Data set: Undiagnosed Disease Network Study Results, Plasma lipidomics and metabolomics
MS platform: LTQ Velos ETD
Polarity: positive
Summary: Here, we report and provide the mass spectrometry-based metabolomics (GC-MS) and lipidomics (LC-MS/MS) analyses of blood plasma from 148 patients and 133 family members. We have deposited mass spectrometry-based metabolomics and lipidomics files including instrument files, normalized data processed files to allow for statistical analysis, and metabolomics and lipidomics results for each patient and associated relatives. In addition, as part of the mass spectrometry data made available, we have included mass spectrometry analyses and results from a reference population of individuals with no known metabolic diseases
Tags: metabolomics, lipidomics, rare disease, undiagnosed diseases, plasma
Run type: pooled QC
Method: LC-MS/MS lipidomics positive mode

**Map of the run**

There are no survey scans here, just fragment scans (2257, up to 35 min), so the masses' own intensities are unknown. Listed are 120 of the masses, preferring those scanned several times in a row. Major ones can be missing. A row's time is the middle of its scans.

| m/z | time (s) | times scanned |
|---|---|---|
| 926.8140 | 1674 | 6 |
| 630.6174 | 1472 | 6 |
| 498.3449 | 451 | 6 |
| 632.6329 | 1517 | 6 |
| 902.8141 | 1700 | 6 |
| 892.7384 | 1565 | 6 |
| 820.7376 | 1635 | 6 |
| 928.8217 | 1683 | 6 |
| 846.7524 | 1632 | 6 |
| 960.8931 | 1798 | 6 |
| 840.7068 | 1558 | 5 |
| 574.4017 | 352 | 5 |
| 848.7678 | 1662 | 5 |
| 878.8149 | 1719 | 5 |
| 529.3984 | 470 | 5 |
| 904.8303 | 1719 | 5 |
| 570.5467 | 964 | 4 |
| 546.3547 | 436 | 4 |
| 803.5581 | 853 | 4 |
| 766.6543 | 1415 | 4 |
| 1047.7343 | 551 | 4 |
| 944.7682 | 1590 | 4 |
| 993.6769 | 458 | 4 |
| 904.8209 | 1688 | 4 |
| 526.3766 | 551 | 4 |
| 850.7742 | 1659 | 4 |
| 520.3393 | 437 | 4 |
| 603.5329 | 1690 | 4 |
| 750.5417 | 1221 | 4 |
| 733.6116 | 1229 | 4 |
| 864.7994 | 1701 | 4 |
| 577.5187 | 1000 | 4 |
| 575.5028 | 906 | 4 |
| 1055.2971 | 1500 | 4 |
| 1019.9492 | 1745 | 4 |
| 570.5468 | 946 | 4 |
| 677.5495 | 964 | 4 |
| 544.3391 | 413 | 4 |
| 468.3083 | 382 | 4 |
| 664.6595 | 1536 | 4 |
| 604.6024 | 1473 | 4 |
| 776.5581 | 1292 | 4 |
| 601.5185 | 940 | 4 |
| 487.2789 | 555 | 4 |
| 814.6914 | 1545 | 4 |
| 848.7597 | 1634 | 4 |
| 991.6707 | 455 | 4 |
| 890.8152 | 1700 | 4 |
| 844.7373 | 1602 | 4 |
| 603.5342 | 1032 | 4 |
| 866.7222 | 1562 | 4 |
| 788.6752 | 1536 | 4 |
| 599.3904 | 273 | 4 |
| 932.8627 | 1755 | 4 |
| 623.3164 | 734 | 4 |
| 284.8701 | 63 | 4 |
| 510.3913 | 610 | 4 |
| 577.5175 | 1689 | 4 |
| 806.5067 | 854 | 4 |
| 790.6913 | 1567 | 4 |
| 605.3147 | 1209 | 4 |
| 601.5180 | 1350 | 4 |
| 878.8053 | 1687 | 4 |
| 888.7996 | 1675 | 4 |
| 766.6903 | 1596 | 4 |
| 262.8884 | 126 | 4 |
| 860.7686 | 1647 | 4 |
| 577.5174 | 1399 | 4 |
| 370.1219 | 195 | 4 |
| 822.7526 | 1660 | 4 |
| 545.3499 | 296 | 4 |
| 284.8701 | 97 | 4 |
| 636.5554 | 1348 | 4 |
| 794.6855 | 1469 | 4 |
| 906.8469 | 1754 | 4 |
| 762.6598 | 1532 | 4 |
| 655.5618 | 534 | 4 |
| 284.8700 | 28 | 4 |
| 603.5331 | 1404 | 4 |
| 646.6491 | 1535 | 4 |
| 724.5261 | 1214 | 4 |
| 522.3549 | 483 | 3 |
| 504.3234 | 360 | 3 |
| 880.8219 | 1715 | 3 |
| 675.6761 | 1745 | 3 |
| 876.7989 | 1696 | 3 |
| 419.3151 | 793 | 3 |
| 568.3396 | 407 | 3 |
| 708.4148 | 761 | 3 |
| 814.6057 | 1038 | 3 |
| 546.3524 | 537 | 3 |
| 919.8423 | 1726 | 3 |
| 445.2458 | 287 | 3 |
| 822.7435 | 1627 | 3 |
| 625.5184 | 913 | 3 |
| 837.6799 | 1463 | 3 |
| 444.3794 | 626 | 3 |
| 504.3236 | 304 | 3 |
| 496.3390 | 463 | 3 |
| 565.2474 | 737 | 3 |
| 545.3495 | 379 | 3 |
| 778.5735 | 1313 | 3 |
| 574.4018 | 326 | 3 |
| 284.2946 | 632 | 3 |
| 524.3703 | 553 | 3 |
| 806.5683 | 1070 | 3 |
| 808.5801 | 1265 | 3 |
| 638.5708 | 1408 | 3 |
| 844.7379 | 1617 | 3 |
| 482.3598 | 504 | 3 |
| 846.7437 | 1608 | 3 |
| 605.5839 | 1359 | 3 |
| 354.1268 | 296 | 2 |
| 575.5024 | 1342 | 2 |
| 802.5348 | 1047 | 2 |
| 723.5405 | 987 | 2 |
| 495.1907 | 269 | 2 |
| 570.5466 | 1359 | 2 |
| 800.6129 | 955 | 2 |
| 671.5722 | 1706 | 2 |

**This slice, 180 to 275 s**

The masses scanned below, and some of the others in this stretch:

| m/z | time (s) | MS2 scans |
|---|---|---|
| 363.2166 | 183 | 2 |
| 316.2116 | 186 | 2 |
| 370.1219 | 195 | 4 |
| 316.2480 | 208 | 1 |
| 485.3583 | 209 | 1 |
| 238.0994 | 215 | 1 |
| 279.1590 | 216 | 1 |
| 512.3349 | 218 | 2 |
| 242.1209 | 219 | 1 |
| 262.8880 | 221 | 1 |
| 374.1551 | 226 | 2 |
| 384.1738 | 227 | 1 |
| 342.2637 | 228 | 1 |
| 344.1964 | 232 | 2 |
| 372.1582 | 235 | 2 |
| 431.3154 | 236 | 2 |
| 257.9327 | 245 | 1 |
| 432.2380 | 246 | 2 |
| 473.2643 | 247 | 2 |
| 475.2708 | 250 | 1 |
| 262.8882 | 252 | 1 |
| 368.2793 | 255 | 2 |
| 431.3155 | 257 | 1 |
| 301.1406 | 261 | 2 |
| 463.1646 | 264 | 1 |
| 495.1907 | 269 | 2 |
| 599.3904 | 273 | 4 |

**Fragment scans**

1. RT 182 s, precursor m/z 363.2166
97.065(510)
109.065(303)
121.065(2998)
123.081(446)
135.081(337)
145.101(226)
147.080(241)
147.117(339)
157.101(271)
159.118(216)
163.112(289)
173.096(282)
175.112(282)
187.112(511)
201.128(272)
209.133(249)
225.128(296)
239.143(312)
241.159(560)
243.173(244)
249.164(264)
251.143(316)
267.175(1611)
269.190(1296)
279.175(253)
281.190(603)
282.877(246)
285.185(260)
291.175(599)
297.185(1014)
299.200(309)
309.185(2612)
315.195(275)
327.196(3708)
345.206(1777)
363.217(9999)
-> [M+H]+, C21H30O5, CC12CCC(=O)C=C1CCC1C2C(O)CC2(C)C1CCC2(O)C(=O)CO, Hydrocortisone [level 2].
Annotated peaks:
  97.065 C6H9O+
  109.065 C7H9O+
  121.065 C8H9O+
  123.081 C8H11O+
  135.081 C9H11O+
  145.101 C11H13+
  147.080 C10H11O+
  147.117 C11H15+
  157.101 C12H13+
  159.118 C12H15+
  163.112 C11H15O+
  173.096 C12H13O+
  175.112 C12H15O+
  187.112 C13H15O+
  201.128 C14H17O+
  241.159 C17H21O+
  249.164 C19H21+
  251.143 C18H19O+
  267.175 C19H23O+
  269.190 C19H25O+ loss of C2H6O4
  279.175 C20H23O+
  281.190 C20H25O+
  285.185 C19H25O2+ loss of C2H6O3
  291.175 C21H23O+
  297.185 C20H25O2+
  299.200 C20H27O2+ loss of CH2O2 + H2O
  309.185 C21H25O2+ loss of 3 H2O
  315.195 C20H27O3+ loss of CH4O2
  327.196 C21H27O3+ loss of 2 H2O
  345.206 C21H29O4+ loss of H2O
  363.217 precursor

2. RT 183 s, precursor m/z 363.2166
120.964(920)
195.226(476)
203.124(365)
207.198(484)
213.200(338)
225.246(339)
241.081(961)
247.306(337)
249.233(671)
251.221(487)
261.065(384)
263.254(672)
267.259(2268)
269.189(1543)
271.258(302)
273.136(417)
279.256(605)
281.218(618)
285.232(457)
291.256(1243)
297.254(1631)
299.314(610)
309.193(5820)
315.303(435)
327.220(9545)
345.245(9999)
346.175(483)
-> Composition C21H31O5+; not identified further. A better scan would help confirm this. Much of the strong signal is not assigned to this ion.

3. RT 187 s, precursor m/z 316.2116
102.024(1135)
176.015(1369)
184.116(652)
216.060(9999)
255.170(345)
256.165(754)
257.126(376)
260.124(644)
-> Composition C16H30NO5+; not identified further. A better scan would help confirm this. Much of the strong signal is not assigned to this ion.

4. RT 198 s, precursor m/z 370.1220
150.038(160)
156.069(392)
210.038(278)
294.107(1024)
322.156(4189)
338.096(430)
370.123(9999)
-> Ranked ion formulas (unconfirmed): C19H20N3O3S+ 0.65. The first would be C19H19N3O3S as [M+H]+. Assuming C19H20N3O3S+: assigned product ions: 338.096 C18H16N3O2S+, 322.156 C19H20N3O2+, 294.107 C17H16N3S+, 210.038 C13H8NS+. Neutral losses: CH4O to 338.096.

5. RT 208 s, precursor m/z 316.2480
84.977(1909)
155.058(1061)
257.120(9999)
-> Composition C17H34NO4+; not identified further. A better scan would help confirm this. Much of the strong signal is not assigned to this ion.

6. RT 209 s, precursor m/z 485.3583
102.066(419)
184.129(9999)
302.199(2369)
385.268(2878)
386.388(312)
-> Composition C26H49N2O6+; not identified further. A better scan would help confirm this. Much of the strong signal is not assigned to this ion.

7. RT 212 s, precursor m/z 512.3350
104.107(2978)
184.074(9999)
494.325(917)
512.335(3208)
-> Tentatively the lipid LPC 16:0;O (C24H50NO8P, [M+H]+). Confidence 0.99.
Annotated peaks:
  104.107 C5H14NO+
  184.074 C5H15NO4P+
  494.325 C24H49NO7P+ loss of H2O
  512.335 precursor

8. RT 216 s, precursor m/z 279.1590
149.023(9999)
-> Ion C16H23O4+, likely [M+H]+ of C16H22O4; structure open. Confidence 0.72. Class: Benzene and substituted derivatives. A better scan would help confirm this.
Annotated peaks:
  149.023 C8H5O3+
Chance of each structure for C16H22O4 [M+H]+:
  Dibutyl phthalate, CCCCOC(=O)c1ccccc1C(=O)OCCCC: 0.25
  Diisobutyl phthalate, CC(C)COC(=O)c1ccccc1C(=O)OCC(C)C: 0.07
  Octyl hydrogen phthalate, CCCCCCCCOC(=O)c1ccccc1C(=O)O: 0.06
  none of these: 0.62

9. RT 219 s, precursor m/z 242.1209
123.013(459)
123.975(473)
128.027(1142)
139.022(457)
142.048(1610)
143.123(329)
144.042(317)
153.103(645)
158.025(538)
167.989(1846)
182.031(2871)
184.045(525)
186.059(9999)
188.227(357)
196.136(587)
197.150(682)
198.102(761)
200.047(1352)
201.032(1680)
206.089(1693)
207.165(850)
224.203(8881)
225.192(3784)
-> Best ion formula, uncertain: C12H20NO2S+. A better scan would help confirm this. Much of the strong signal is not assigned to this ion.

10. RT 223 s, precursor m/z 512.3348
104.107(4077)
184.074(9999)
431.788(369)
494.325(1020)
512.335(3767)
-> Tentatively the lipid LPC 16:0;O (C24H50NO8P, [M+H]+). Confidence 0.99.
Annotated peaks:
  104.107 C5H14NO+
  184.074 C5H15NO4P+
  494.325 C24H49NO7P+ loss of H2O
  512.335 precursor

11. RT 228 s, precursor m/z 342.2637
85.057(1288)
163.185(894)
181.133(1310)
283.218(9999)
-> Best ion formula, uncertain: C19H36NO4+. A better scan would help confirm this. Much of the strong signal is not assigned to this ion.

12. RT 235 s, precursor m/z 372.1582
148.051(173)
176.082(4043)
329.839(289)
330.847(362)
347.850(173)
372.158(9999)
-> Trazodone, O=c1n(CCCN2CCN(c3cccc(Cl)c3)CC2)nc2ccccn12; C19H22ClN5O, [M+H]+. No standard was run. Confidence 0.92.
Annotated peaks:
  148.051 C7H6N3O+
  176.082 C9H10N3O+
  372.158 precursor
Chance of each structure for C19H22ClN5O [M+H]+:
  Trazodone, O=c1n(CCCN2CCN(c3cccc(Cl)c3)CC2)nc2ccccn12: 0.92
  none of these: 0.08

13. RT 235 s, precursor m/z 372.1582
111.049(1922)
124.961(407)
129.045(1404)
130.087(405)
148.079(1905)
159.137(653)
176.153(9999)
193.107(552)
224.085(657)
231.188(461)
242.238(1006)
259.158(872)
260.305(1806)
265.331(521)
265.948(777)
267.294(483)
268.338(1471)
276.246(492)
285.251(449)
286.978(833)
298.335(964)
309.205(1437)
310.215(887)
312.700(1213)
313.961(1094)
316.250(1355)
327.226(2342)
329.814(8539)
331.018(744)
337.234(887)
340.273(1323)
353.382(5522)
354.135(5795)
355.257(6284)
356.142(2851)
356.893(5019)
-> Composition C19H23ClN5O+; not identified further. A better scan would help confirm this. Much of the strong signal is not assigned to this ion.

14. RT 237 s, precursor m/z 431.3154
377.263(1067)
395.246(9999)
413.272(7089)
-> Composition C27H43O4+; not identified further. A better scan would help confirm this. Much of the strong signal is not assigned to this ion.

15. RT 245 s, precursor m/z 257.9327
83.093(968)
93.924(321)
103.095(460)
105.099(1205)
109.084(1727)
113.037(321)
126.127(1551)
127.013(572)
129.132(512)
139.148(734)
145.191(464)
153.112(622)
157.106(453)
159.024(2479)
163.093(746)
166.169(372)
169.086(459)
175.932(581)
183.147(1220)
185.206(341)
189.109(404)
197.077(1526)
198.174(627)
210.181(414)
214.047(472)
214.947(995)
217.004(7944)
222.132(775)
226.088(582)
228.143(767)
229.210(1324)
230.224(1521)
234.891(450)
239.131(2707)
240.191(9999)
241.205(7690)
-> Unknown.

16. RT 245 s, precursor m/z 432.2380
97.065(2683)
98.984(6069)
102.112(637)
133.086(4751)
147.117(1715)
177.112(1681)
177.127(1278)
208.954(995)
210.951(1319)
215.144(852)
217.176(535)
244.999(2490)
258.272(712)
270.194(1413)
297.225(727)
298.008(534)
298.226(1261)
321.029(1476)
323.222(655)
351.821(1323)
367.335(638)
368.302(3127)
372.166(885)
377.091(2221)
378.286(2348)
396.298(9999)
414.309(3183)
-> By mass alone: 147.117 C11H15+, 133.086 C6H13O3+, 97.065 C6H9O+.

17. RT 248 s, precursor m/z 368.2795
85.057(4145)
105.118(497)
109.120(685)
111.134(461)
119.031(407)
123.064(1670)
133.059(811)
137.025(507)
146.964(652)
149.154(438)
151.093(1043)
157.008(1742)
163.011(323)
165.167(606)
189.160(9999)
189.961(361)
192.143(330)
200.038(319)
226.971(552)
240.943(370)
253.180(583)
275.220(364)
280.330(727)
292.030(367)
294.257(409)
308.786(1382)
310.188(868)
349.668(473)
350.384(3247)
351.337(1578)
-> Composition C21H38NO4+; not identified further. A better scan would help confirm this. Much of the strong signal is not assigned to this ion.

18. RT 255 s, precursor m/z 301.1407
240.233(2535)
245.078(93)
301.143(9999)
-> Composition C16H22NaO4+; not identified further. This ion alone may not settle the call.

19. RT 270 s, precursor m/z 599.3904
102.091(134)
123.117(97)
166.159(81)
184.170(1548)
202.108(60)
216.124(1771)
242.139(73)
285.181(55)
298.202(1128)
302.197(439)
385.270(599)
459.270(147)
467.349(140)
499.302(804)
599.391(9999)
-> Ranked ion formulas (unconfirmed): C31H55N2O9+ 0.27. By mass alone: 123.117 C9H15+, 102.091 C5H12NO+.

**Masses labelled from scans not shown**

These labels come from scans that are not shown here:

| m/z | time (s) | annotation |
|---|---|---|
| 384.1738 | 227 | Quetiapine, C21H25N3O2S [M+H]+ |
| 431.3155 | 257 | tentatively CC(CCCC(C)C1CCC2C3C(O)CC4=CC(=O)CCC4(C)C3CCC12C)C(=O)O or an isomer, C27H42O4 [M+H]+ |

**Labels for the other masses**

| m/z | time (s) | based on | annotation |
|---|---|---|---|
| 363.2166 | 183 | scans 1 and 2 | putatively Hydrocortisone, C21H30O5 [M+H]+ |
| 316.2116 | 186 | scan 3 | probably C16H30NO5+ (the spectrum may be mixed) |
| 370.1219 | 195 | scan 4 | unlabelled |
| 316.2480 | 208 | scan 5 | probably C17H34NO4+ (the spectrum may be mixed) |
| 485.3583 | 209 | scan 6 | probably C26H49N2O6+ (the spectrum may be mixed) |
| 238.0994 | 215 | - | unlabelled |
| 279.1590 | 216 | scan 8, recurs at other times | probably C16H22O4 [M+H]+ (perhaps background, or a peak's tail) |
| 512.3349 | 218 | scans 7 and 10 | tentatively LPC 16:0;O, C24H50NO8P [M+H]+ |
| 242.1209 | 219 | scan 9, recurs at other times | tentatively C12H20NO2S+ (the spectrum may be mixed) (perhaps background, or a peak's tail) |
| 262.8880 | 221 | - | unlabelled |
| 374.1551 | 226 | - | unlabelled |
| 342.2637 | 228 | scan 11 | tentatively C19H36NO4+ (the spectrum may be mixed) |
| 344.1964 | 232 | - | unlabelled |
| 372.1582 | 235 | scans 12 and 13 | Trazodone, C19H22ClN5O [M+H]+ |
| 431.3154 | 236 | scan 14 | probably C27H43O4+ (the spectrum may be mixed) |
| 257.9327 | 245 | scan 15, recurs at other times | unlabelled (perhaps background, or a peak's tail) |
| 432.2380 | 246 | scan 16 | unlabelled |
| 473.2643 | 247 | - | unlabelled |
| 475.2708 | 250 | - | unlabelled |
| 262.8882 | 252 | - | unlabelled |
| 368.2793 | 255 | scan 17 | probably C21H38NO4+ (the spectrum may be mixed) |
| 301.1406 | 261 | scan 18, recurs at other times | probably C16H22NaO4+ (perhaps background, or a peak's tail) |
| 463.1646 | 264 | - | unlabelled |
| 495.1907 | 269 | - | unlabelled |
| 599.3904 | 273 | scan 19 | unlabelled |